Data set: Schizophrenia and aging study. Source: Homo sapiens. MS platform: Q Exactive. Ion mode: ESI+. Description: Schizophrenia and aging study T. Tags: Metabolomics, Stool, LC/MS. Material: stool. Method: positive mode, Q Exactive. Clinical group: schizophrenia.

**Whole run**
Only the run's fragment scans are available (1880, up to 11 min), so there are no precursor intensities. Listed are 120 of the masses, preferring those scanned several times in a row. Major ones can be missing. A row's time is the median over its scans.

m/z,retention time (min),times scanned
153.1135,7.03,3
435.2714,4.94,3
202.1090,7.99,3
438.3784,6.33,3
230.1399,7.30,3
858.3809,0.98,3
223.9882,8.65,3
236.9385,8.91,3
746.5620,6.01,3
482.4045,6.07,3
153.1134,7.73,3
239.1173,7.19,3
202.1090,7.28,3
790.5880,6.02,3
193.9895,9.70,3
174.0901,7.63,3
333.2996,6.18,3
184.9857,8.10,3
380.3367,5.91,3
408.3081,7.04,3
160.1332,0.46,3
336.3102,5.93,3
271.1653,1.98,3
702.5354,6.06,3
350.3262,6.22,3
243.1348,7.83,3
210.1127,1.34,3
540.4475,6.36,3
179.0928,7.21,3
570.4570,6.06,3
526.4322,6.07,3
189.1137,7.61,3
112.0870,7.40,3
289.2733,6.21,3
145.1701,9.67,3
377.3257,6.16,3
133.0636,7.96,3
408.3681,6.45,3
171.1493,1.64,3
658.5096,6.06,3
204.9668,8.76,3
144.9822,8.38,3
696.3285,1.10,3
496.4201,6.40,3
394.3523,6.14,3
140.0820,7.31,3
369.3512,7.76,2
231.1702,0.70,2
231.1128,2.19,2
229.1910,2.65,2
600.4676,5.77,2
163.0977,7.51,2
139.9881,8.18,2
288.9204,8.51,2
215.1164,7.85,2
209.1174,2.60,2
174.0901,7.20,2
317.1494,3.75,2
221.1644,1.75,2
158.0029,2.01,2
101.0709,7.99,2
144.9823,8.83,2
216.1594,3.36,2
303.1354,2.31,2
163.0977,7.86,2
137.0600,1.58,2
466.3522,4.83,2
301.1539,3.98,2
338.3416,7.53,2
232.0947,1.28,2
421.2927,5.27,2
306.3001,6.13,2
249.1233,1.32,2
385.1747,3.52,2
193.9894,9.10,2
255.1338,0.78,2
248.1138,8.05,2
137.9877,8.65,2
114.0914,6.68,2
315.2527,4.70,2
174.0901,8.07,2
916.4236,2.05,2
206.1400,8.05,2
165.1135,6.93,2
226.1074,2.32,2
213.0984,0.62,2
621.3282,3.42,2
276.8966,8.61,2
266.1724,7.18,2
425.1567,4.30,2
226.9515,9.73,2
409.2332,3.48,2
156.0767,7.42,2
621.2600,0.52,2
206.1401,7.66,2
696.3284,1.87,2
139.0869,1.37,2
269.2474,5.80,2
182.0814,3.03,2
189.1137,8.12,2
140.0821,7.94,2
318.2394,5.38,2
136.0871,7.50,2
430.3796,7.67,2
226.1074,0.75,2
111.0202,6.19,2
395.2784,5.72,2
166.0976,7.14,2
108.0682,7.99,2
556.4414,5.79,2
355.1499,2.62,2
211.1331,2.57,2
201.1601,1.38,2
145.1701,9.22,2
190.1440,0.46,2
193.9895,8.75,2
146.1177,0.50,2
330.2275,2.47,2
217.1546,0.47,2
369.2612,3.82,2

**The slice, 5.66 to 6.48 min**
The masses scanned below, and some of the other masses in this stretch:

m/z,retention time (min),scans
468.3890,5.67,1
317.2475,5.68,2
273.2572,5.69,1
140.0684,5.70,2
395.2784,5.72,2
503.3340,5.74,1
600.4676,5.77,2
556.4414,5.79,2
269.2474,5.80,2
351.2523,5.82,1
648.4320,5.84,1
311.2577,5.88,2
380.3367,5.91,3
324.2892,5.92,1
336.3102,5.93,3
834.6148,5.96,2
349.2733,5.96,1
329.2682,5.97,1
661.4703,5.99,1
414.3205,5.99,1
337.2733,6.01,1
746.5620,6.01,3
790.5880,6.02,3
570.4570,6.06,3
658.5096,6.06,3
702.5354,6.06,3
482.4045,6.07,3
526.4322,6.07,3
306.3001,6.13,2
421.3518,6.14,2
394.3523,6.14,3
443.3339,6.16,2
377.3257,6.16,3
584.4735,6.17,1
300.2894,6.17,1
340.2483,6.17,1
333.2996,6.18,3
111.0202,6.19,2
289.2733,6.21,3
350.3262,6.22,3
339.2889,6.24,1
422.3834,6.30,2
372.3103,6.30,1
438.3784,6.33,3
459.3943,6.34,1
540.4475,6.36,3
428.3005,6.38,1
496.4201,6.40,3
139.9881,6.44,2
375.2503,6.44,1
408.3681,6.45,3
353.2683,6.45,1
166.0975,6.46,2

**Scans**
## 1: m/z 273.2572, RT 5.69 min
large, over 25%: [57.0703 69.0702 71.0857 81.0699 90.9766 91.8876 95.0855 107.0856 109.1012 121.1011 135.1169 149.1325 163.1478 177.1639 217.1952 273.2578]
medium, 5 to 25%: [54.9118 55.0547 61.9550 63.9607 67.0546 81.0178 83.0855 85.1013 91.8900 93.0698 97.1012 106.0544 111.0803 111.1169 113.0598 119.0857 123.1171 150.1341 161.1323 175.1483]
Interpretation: Composition C20H33+; not identified further. Estimated probability 1.00.
Annotated peaks: 55.0547 = C4H7+ | 57.0703 = C4H9+ | 67.0546 = C5H7+ | 69.0702 = C5H9+ | 71.0857 = C5H11+ | 81.0699 = C6H9+ loss of C14H24 | 83.0855 = C6H11+ loss of C14H22 | 85.1013 = C6H13+ loss of C14H20 | 93.0698 = C7H9+ loss of C13H24 | 95.0855 = C7H11+ loss of C13H22 | 97.1012 = C7H13+ loss of C13H20 | 107.0856 = C8H11+ loss of C12H22 | 109.1012 = C8H13+ loss of C12H20 | 111.1169 = C8H15+ loss of C12H18 | 119.0857 = C9H11+ loss of C11H22 | 121.1011 = C9H13+ loss of C11H20 | 123.1171 = C9H15+ loss of C11H18 | 135.1169 = C10H15+ loss of C10H18 | 149.1325 = C11H17+ loss of C9H16 | 161.1323 = C12H17+ loss of C8H16 | 163.1478 = C12H19+ loss of C8H14 | 175.1483 = C13H19+ loss of C7H14 | 177.1639 = C13H21+ loss of C7H12 | 217.1952 = C16H25+ loss of C4H8 | 273.2578 = C20H33+ (precursor)

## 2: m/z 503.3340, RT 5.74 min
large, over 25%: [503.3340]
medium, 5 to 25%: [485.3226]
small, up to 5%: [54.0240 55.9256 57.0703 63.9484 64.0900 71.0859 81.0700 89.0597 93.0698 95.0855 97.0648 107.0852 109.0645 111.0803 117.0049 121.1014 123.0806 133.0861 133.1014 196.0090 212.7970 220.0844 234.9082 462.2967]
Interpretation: Tentative composition C28H48NaO6+. Estimated probability 0.57.
Annotated peaks: 57.0703 = C4H9+ | 71.0859 = C5H11+ | 81.0700 = C6H9+ | 93.0698 = C7H9+ | 95.0855 = C7H11+ | 97.0648 = C6H9O+ | 107.0852 = C8H11+ | 109.0645 = C7H9O+ | 111.0803 = C7H11O+ | 121.1014 = C9H13+ | 123.0806 = C8H11O+ | 133.1014 = C10H13+ | 462.2967 = C25H43NaO6+• | 485.3226 = C28H46NaO5+ loss of H2O | 503.3340 = C28H48NaO6+ (precursor)

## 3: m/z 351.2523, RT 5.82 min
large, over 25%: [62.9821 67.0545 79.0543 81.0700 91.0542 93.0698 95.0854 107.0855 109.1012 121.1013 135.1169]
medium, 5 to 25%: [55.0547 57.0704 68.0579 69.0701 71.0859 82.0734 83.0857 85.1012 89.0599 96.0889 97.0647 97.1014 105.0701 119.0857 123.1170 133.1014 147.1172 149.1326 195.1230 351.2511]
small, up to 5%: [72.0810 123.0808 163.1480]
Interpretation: Composition C21H35O4+; not identified further. Estimated probability 0.96.
Annotated peaks: 55.0547 = C4H7+ | 57.0704 = C4H9+ | 67.0545 = C5H7+ | 69.0701 = C5H9+ | 71.0859 = C5H11+ | 79.0543 = C6H7+ | 81.0700 = C6H9+ | 83.0857 = C6H11+ | 85.1012 = C6H13+ | 91.0542 = C7H7+ | 93.0698 = C7H9+ | 95.0854 = C7H11+ | 97.0647 = C6H9O+ | 97.1014 = C7H13+ | 105.0701 = C8H9+ | 107.0855 = C8H11+ | 109.1012 = C8H13+ | 119.0857 = C9H11+ | 121.1013 = C9H13+ | 123.0808 = C8H11O+ | 123.1170 = C9H15+ | 133.1014 = C10H13+ | 135.1169 = C10H15+ | 147.1172 = C11H15+ | 149.1326 = C11H17+ | 163.1480 = C12H19+ loss of C9H16O4 | 351.2511 = C21H35O4+ (precursor)

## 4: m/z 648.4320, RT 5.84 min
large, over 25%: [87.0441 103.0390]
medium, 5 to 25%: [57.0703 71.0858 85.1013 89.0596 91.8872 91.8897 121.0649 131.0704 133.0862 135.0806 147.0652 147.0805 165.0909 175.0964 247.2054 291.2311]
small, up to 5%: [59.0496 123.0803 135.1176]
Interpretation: Ion C33H62NO11+, likely [M+NH4]+ of C33H58O11; structure open. Estimated probability 0.98.
Annotated peaks: 57.0703 = C4H9+ | 59.0496 = C3H7O+ | 71.0858 = C5H11+ | 85.1013 = C6H13+ | 87.0441 = C4H7O2+ | 89.0596 = C4H9O2+ | 103.0390 = C4H7O3+ | 121.0649 = C8H9O+ | 123.0803 = C8H11O+ | 131.0704 = C6H11O3+ | 133.0862 = C6H13O3+ | 135.0806 = C9H11O+ | 135.1176 = C10H15+ | 147.0652 = C6H11O4+ | 147.0805 = C10H11O+ | 165.0909 = C10H13O2+ | 175.0964 = C8H15O4+ | 247.2054 = C17H27O+ | 291.2311 = C19H31O2+
Chance of each structure for C33H58O11 [M+NH4]+: CCCCCCCCCc1ccc(OCCOCCOCCOCCOCCOCCOCCOCCOCC(=O)O)cc1 (in silico) 0.11 | CCC(C)CCC(CC)c1ccc(OCCOCCOCCOCCOCCOCCOCCOCCOCC(=O)O)cc1 0.05 | other 0.84

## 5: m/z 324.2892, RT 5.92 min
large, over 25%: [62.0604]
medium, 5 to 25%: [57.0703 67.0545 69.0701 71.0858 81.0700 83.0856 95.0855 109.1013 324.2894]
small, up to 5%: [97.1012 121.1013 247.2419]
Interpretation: [M+H]+ of NAE 18:2, C20H37NO2. Estimated probability 0.96.
Annotated peaks: 57.0703 = C4H9+ | 62.0604 = C2H8NO+ | 67.0545 = C5H7+ | 69.0701 = C5H9+ | 71.0858 = C5H11+ | 81.0700 = C6H9+ | 83.0856 = C6H11+ | 95.0855 = C7H11+ | 97.1012 = C7H13+ | 109.1013 = C8H13+ | 121.1013 = C9H13+ | 247.2419 = C18H31+ loss of C2H7NO2 | 324.2894 = C20H38NO2+ (precursor)

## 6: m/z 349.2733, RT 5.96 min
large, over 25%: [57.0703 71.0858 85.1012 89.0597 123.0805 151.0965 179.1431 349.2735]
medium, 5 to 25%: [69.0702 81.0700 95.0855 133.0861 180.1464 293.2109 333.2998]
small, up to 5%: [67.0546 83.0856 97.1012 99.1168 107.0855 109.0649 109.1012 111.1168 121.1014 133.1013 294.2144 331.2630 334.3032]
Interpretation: Tentative composition C22H37O3+. Estimated probability 0.77.
Annotated peaks: 57.0703 = C4H9+ | 67.0546 = C5H7+ | 69.0702 = C5H9+ | 71.0858 = C5H11+ | 81.0700 = C6H9+ | 83.0856 = C6H11+ | 85.1012 = C6H13+ | 95.0855 = C7H11+ | 97.1012 = C7H13+ | 99.1168 = C7H15+ | 107.0855 = C8H11+ | 109.0649 = C7H9O+ | 109.1012 = C8H13+ | 111.1168 = C8H15+ | 121.1014 = C9H13+ | 123.0805 = C8H11O+ | 133.1013 = C10H13+ | 179.1431 = C12H19O+ loss of C10H18O2 | 293.2109 = C18H29O3+ loss of C4H8 | 331.2630 = C22H35O2+ loss of H2O | 349.2735 = C22H37O3+ (precursor)

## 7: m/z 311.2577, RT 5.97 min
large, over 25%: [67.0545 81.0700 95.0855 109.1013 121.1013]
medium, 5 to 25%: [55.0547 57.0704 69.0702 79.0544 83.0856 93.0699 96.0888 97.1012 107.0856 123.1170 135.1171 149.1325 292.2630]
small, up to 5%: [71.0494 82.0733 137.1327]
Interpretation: Composition C19H35O3+; not identified further. Estimated probability 1.00. Likely class: Fatty Acyls.
Annotated peaks: 55.0547 = C4H7+ | 57.0704 = C4H9+ | 67.0545 = C5H7+ | 69.0702 = C5H9+ | 71.0494 = C4H7O+ | 79.0544 = C6H7+ | 81.0700 = C6H9+ | 83.0856 = C6H11+ | 93.0699 = C7H9+ | 95.0855 = C7H11+ | 97.1012 = C7H13+ | 107.0856 = C8H11+ | 109.1013 = C8H13+ | 121.1013 = C9H13+ loss of C10H22O3 | 123.1170 = C9H15+ loss of C10H20O3 | 135.1171 = C10H15+ loss of C9H20O3 | 137.1327 = C10H17+ loss of C9H18O3 | 149.1325 = C11H17+ loss of C8H18O3

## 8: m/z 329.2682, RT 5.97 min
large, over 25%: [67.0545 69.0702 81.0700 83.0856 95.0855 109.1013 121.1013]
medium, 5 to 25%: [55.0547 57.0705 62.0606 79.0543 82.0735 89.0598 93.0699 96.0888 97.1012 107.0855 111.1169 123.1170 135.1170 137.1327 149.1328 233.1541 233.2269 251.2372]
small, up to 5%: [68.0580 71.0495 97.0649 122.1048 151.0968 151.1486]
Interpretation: Ion C19H37O4+, likely [M+H]+ of C19H36O4; structure open. Estimated probability 0.82. Likely class: Fatty Acyls.
Annotated peaks: 55.0547 = C4H7+ | 57.0705 = C4H9+ | 67.0545 = C5H7+ | 69.0702 = C5H9+ | 71.0495 = C4H7O+ | 79.0543 = C6H7+ | 81.0700 = C6H9+ | 83.0856 = C6H11+ | 93.0699 = C7H9+ | 95.0855 = C7H11+ | 97.0649 = C6H9O+ | 97.1012 = C7H13+ | 107.0855 = C8H11+ | 109.1013 = C8H13+ | 111.1169 = C8H15+ | 121.1013 = C9H13+ | 123.1170 = C9H15+ | 135.1170 = C10H15+ | 137.1327 = C10H17+ loss of C9H20O4 | 149.1328 = C11H17+ | 151.0968 = C6H15O4+ loss of C13H22 | 151.1486 = C11H19+ loss of C8H18O4 | 233.2269 = C17H29+ | 251.2372 = C17H31O+ loss of C2H6O3

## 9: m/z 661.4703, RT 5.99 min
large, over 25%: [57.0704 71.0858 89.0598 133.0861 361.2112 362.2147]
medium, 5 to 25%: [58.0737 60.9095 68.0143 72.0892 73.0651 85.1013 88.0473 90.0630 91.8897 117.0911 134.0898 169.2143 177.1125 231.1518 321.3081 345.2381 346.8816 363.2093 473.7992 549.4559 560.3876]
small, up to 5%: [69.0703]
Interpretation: Low-mass fragments fit 133.0861 C6H13O3+, 117.0911 C6H13O2+, 89.0598 C4H9O2+, 85.1013 C6H13+, 73.0651 C4H9O+, 71.0858 C5H11+, 57.0704 C4H9+. Commonly read as 133.0861 (polyethylene glycol unit), 89.0598 (polyethylene glycol unit), though other structures fit.

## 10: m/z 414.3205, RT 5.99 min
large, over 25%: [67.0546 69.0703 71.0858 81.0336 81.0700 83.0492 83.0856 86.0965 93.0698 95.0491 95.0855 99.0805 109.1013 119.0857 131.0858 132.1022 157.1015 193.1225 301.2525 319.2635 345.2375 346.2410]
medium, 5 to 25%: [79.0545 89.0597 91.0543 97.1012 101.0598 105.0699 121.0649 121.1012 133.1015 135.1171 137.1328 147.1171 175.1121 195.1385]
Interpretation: Composition C23H44NO5+; not identified further. Estimated probability 0.90.
Annotated peaks: 67.0546 = C5H7+ | 69.0703 = C5H9+ | 71.0858 = C5H11+ | 79.0545 = C6H7+ | 81.0336 = C5H5O+ | 81.0700 = C6H9+ | 83.0492 = C5H7O+ | 83.0856 = C6H11+ | 91.0543 = C7H7+ | 93.0698 = C7H9+ | 95.0491 = C6H7O+ | 95.0855 = C7H11+ | 97.1012 = C7H13+ | 99.0805 = C6H11O+ | 101.0598 = C5H9O2+ | 105.0699 = C8H9+ | 109.1013 = C8H13+ | 119.0857 = C9H11+ | 121.0649 = C8H9O+ | 121.1012 = C9H13+ | 131.0858 = C10H11+ | 133.1015 = C10H13+ | 135.1171 = C10H15+ | 137.1328 = C10H17+ | 147.1171 = C11H15+ | 157.1015 = C12H13+ | 175.1121 = C12H15O+ | 193.1225 = C12H17O2+ | 195.1385 = C12H19O2+ | 301.2525 = C21H33O+ | 319.2635 = C21H35O2+

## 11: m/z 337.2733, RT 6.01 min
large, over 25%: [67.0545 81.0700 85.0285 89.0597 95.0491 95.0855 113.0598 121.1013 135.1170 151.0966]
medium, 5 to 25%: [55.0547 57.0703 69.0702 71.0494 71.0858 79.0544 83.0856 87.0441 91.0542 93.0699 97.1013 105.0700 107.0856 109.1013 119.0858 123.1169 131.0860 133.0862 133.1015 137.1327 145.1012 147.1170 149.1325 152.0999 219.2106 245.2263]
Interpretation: Composition C21H37O3+; not identified further. Estimated probability 0.99.
Annotated peaks: 55.0547 = C4H7+ | 57.0703 = C4H9+ | 67.0545 = C5H7+ | 69.0702 = C5H9+ | 71.0494 = C4H7O+ | 71.0858 = C5H11+ | 79.0544 = C6H7+ | 81.0700 = C6H9+ | 83.0856 = C6H11+ | 85.0285 = C4H5O2+ | 87.0441 = C4H7O2+ | 91.0542 = C7H7+ | 93.0699 = C7H9+ | 95.0491 = C6H7O+ | 95.0855 = C7H11+ | 97.1013 = C7H13+ | 105.0700 = C8H9+ | 107.0856 = C8H11+ | 109.1013 = C8H13+ | 113.0598 = C6H9O2+ | 119.0858 = C9H11+ | 121.1013 = C9H13+ | 123.1169 = C9H15+ | 131.0860 = C10H11+ | 133.1015 = C10H13+ | 135.1170 = C10H15+ | 137.1327 = C10H17+ | 145.1012 = C11H13+ | 147.1170 = C11H15+ loss of C10H22O3 | 149.1325 = C11H17+ loss of C10H20O3 | 219.2106 = C16H27+ loss of C5H10O3 | 245.2263 = C18H29+ loss of C3H8O3
Chance of each structure for C21H36O3 [M+H]+: CCCCCC=CCC=CCCCCCC=CC(=O)CC(O)CO (in silico) 0.14 | CCCCCCCCC=CC=C(C)C1CCCC(CC(=O)OC)O1 0.03 | other 0.83

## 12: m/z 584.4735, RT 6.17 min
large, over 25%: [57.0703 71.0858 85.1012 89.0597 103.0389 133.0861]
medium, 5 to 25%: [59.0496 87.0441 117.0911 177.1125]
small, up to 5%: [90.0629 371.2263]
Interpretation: Ion C30H66NO9+, likely [M+NH4]+ of C30H62O9; structure open. Estimated probability 0.98. Likely class: Organooxygen compounds.
Annotated peaks: 57.0703 = C4H9+ | 59.0496 = C3H7O+ | 71.0858 = C5H11+ | 85.1012 = C6H13+ | 87.0441 = C4H7O2+ | 89.0597 = C4H9O2+ | 103.0389 = C4H7O3+ | 117.0911 = C6H13O2+ | 133.0861 = C6H13O3+ | 177.1125 = C8H17O4+ | 371.2263 = C16H35O9+
Chance of each structure for C30H62O9 [M+NH4]+: CCCCCCCCCCCCCCOCCOCCOCCOCCOCCOCCOCCOCCO 0.50 | other 0.50

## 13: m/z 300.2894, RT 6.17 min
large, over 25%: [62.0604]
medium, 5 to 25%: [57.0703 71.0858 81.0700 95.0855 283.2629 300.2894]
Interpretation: Putatively Palmitoylethanolamide (C18H37NO2, [M+H]+): CCCCCCCCCCCCCCCC(=O)NCCO Shorthand NAE 16:0. Branching and double-bond position are not determined by this spectrum. Class: Organic acids and derivatives > Carboximidic acids and derivatives.
Annotated peaks: 57.0703 = C4H9+ | 62.0604 = C2H8NO+ | 71.0858 = C5H11+ | 81.0700 = C6H9+ | 95.0855 = C7H11+ | 283.2629 = C18H35O2+ loss of NH3 | 300.2894 = C18H38NO2+ (precursor)

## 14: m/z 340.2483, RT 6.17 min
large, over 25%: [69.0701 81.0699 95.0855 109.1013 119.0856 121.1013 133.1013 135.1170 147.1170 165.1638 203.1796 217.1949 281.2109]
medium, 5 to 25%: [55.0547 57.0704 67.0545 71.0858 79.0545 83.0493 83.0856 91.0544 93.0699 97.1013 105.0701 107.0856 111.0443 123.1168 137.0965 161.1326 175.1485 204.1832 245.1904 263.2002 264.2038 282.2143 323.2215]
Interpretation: Ion C19H34NO4+, likely [M+NH4]+ of C19H30O4; structure open. Estimated probability 0.99.
Annotated peaks: 55.0547 = C4H7+ | 57.0704 = C4H9+ | 67.0545 = C5H7+ | 69.0701 = C5H9+ | 71.0858 = C5H11+ | 79.0545 = C6H7+ | 81.0699 = C6H9+ | 83.0493 = C5H7O+ | 83.0856 = C6H11+ | 91.0544 = C7H7+ | 93.0699 = C7H9+ | 95.0855 = C7H11+ | 97.1013 = C7H13+ | 105.0701 = C8H9+ | 107.0856 = C8H11+ | 109.1013 = C8H13+ | 111.0443 = C6H7O2+ | 119.0856 = C9H11+ | 121.1013 = C9H13+ | 123.1168 = C9H15+ | 133.1013 = C10H13+ | 135.1170 = C10H15+ | 137.0965 = C9H13O+ | 147.1170 = C11H15+ loss of C8H19NO4 | 161.1326 = C12H17+ loss of C7H17NO4 | 165.1638 = C12H21+ loss of C7H13NO4 | 175.1485 = C13H19+ loss of C6H15NO4 | 203.1796 = C15H23+ loss of C4H11NO4 | 217.1949 = C16H25+ loss of C3H9NO4 | 245.1904 = C17H25O+ | 263.2002 = C17H27O2+ loss of C2H7NO2 | 281.2109 = C17H29O3+ loss of C2H5NO | 323.2215 = C19H31O4+ loss of NH3

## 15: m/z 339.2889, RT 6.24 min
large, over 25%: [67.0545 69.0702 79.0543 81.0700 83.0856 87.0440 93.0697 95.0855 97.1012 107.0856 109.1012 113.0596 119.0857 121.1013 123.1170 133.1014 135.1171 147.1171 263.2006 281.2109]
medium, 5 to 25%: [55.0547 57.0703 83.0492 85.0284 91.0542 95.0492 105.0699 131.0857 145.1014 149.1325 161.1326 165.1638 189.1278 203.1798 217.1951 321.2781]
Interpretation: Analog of Chaulmoogric Acid (O=C(O)CCCCCCCCCCCCC1C=CCC1); mass difference +58.0419, +C3H6O. Likely C21H38O3, observed as [M+H]+. The formula is firmer than the structure.
Annotated peaks: 55.0547 = C4H7+ | 57.0703 = C4H9+ | 67.0545 = C5H7+ | 69.0702 = C5H9+ | 79.0543 = C6H7+ | 81.0700 = C6H9+ | 83.0492 = C5H7O+ | 83.0856 = C6H11+ | 91.0542 = C7H7+ | 93.0697 = C7H9+ | 95.0492 = C6H7O+ | 95.0855 = C7H11+ | 97.1012 = C7H13+ | 105.0699 = C8H9+ | 107.0856 = C8H11+ | 109.1012 = C8H13+ | 113.0596 = C6H9O2+ | 119.0857 = C9H11+ | 121.1013 = C9H13+ | 123.1170 = C9H15+ | 131.0857 = C10H11+ | 133.1014 = C10H13+ | 135.1171 = C10H15+ | 145.1014 = C11H13+ | 147.1171 = C11H15+ | 149.1325 = C11H17+ loss of C10H22O3 | 161.1326 = C12H17+

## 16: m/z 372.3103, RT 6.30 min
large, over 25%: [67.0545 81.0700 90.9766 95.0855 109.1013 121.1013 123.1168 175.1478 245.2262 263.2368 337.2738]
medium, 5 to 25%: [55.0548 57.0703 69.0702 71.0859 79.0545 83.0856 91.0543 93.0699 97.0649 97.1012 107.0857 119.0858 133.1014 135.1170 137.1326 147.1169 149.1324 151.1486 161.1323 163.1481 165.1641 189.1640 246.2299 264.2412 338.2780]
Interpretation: Level 3: C21H38O4 | [M+NH4]+ | MG 18:2 or isomer. The chain is known only by its carbons and double bonds. Compound class: monoacylglycerol.
Annotated peaks: 71.0859 = C5H11+ | 79.0545 = C6H7+ | 81.0700 = C6H9+ | 83.0856 = C6H11+ | 91.0543 = C7H7+ | 93.0699 = C7H9+ | 95.0855 = C7H11+ | 97.0649 = C6H9O+ | 97.1012 = C7H13+ | 107.0857 = C8H11+ | 109.1013 = C8H13+ | 119.0858 = C9H11+ | 121.1013 = C9H13+ | 123.1168 = C9H15+ | 133.1014 = C10H13+ | 135.1170 = C10H15+ | 137.1326 = C10H17+ | 147.1169 = C11H15+ | 149.1324 = C11H17+ | 151.1486 = C11H19+ | 161.1323 = C12H17+ | 163.1481 = C12H19+ | 165.1641 = C12H21+ | 175.1478 = C13H19+ | 189.1640 = C14H21+ | 245.2262 = C18H29+ | 263.2368 = C18H31O+ | 337.2738 = C21H37O3+ loss of H2O + NH3

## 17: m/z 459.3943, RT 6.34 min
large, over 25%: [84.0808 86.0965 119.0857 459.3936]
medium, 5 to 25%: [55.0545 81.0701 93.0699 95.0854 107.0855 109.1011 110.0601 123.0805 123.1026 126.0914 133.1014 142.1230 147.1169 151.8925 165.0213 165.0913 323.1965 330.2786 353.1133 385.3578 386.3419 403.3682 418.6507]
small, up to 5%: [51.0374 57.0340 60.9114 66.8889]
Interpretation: Composition C29H51N2O2+; not identified further. Estimated probability 0.94.
Annotated peaks: 55.0545 = C4H7+ | 57.0340 = C3H5O+ | 81.0701 = C6H9+ | 84.0808 = C5H10N+ | 86.0965 = C5H12N+ | 93.0699 = C7H9+ | 95.0854 = C7H11+ | 107.0855 = C8H11+ | 109.1011 = C8H13+ | 110.0601 = C6H8NO+ | 119.0857 = C9H11+ | 123.0805 = C8H11O+ | 126.0914 = C7H12NO+ | 133.1014 = C10H13+ | 142.1230 = C8H16NO+ | 147.1169 = C11H15+ | 165.0913 = C10H13O2+ | 330.2786 = C22H36NO+ loss of C7H15NO | 385.3578 = C26H45N2+ loss of C3H6O2 | 386.3419 = C26H44NO+ loss of C3H7NO | 403.3682 = C26H47N2O+ loss of C3H4O | 459.3936 = C29H51N2O2+ (precursor)

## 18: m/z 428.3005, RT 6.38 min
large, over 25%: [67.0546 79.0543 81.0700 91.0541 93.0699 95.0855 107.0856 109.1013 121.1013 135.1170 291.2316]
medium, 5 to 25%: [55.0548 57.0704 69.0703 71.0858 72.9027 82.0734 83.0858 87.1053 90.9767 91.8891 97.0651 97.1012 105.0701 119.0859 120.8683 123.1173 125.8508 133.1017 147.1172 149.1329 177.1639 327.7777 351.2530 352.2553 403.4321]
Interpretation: Composition C23H42NO6+; not identified further. Estimated probability 0.99. Likely class: Fatty Acyls.
Annotated peaks: 55.0548 = C4H7+ | 57.0704 = C4H9+ | 67.0546 = C5H7+ | 69.0703 = C5H9+ | 71.0858 = C5H11+ | 79.0543 = C6H7+ | 81.0700 = C6H9+ | 83.0858 = C6H11+ | 91.0541 = C7H7+ | 93.0699 = C7H9+ | 95.0855 = C7H11+ | 97.0651 = C6H9O+ | 97.1012 = C7H13+ | 105.0701 = C8H9+ | 107.0856 = C8H11+ | 109.1013 = C8H13+ | 119.0859 = C9H11+ | 121.1013 = C9H13+ | 123.1173 = C9H15+ | 133.1017 = C10H13+ | 135.1170 = C10H15+ | 147.1172 = C11H15+ | 149.1329 = C11H17+ | 177.1639 = C13H21+ | 291.2316 = C19H31O2+ loss of C4H11NO4 | 351.2530 = C21H35O4+ loss of C2H7NO2

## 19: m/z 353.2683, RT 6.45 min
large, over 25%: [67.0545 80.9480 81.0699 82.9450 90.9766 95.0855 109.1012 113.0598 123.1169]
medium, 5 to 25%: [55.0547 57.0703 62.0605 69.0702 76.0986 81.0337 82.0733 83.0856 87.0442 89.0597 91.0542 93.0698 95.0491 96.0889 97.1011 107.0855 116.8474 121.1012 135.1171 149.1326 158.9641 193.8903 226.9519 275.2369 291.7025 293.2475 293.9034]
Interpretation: Ion C21H37O4+, likely [M+H]+ of C21H36O4; structure open. Estimated probability 0.92.
Annotated peaks: 55.0547 = C4H7+ | 57.0703 = C4H9+ | 67.0545 = C5H7+ | 69.0702 = C5H9+ | 81.0337 = C5H5O+ | 81.0699 = C6H9+ | 83.0856 = C6H11+ | 87.0442 = C4H7O2+ | 91.0542 = C7H7+ | 93.0698 = C7H9+ | 95.0491 = C6H7O+ | 95.0855 = C7H11+ | 97.1011 = C7H13+ | 107.0855 = C8H11+ | 109.1012 = C8H13+ | 113.0598 = C6H9O2+ | 121.1012 = C9H13+ | 123.1169 = C9H15+ | 135.1171 = C10H15+ | 149.1326 = C11H17+ | 275.2369 = C19H31O+ loss of C2H6O3 | 293.2475 = C19H33O2+ loss of C2H4O2

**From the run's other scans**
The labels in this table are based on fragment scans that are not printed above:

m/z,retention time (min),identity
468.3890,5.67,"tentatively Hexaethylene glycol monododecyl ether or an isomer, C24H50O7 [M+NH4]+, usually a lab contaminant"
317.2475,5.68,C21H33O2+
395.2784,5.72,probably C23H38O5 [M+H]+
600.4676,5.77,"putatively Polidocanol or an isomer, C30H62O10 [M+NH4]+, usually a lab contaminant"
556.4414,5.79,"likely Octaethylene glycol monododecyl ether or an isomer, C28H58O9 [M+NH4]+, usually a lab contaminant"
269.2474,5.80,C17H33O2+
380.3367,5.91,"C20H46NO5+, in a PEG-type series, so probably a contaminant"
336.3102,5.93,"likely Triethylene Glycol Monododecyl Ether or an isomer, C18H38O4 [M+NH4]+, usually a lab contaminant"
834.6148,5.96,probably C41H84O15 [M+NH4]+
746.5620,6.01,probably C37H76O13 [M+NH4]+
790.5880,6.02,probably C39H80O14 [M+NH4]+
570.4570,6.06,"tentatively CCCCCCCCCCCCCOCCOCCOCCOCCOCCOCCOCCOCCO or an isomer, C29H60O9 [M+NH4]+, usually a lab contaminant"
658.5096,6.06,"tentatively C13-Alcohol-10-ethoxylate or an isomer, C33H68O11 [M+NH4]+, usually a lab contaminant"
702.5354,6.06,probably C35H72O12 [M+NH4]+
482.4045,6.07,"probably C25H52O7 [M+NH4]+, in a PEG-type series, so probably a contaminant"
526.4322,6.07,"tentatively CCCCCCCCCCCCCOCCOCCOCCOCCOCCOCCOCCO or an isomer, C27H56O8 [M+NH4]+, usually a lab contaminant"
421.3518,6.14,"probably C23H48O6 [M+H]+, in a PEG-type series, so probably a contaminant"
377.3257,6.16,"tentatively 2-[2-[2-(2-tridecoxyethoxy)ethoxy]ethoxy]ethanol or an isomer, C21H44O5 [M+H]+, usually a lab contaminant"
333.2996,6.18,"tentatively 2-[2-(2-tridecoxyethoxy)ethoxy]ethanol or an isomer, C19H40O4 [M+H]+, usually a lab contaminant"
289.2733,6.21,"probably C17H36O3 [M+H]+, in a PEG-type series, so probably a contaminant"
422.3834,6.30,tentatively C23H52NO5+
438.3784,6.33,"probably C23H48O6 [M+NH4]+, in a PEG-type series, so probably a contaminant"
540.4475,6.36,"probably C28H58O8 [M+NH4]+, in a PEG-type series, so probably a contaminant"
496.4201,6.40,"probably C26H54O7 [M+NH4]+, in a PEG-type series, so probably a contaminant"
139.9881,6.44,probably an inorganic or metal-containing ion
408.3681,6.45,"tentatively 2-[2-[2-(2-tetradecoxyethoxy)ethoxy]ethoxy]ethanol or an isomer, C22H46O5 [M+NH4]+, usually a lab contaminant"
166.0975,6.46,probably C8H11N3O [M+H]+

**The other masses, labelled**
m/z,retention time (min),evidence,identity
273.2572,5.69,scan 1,C20H33+
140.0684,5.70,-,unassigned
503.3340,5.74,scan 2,tentatively C28H48NaO6+
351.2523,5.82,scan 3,C21H35O4+
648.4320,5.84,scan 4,probably C33H58O11 [M+NH4]+
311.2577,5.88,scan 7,C19H35O3+
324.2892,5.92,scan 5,"NAE 18:2, C20H37NO2 [M+H]+"
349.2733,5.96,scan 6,tentatively C22H37O3+
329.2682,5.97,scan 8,probably C19H36O4 [M+H]+
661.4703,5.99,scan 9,unassigned
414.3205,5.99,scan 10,C23H44NO5+
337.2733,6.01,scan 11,C21H37O3+
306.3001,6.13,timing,"probably [M+NH4]+ of the molecule that gives 289.2733 (C17H36O3), in a PEG-type series, so probably a contaminant"
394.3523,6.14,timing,"probably [M+NH4]+ of the molecule that gives 377.3257 (C21H44O5), usually a lab contaminant"
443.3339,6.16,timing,"probably [M+Na]+ of the molecule that gives 421.3518 (C23H48O6), in a PEG-type series, so probably a contaminant"
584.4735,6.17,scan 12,"probably C30H62O9 [M+NH4]+, in a PEG-type series, so probably a contaminant"
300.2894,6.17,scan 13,"putatively Palmitoylethanolamide or an isomer, C18H37NO2 [M+H]+"
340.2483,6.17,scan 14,probably C19H30O4 [M+NH4]+
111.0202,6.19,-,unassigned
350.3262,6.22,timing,"probably [M+NH4]+ of the molecule that gives 333.2996 (tentatively 2-[2-(2-tridecoxyethoxy)ethoxy]ethanol or an isomer), usually a lab contaminant"
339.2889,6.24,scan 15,probably C21H38O3 [M+H]+
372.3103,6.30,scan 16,"tentatively MG 18:2 or an isomer, C21H38O4 [M+NH4]+"
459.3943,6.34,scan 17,C29H51N2O2+
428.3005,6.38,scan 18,C23H42NO6+
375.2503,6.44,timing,probably [M+Na]+ of the molecule that gives 353.2683 (C21H36O4)
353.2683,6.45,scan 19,probably C21H36O4 [M+H]+

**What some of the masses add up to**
- At 6.14 min, 2 masses probably come from one molecule, C23H48O6, in a PEG-type series, so probably a contaminant: 421.3518 [M+H]+ and 443.3339 [M+Na]+.
- At 6.16 min, 2 masses probably come from one molecule, tentatively 2-[2-[2-(2-tridecoxyethoxy)ethoxy]ethoxy]ethanol or an isomer (C21H44O5), usually a lab contaminant: 377.3257 [M+H]+ and 394.3523 [M+NH4]+.
- At 6.18 min, 2 masses probably come from one molecule, tentatively 2-[2-(2-tridecoxyethoxy)ethoxy]ethanol or an isomer (C19H40O4), usually a lab contaminant: 333.2996 [M+H]+ and 350.3262 [M+NH4]+.
- At 6.21 min, 2 masses probably come from one molecule, C17H36O3, in a PEG-type series, so probably a contaminant: 289.2733 [M+H]+ and 306.3001 [M+NH4]+.
- At 6.45 min, 2 masses probably come from one molecule, C21H36O4: 353.2683 [M+H]+ and 375.2503 [M+Na]+.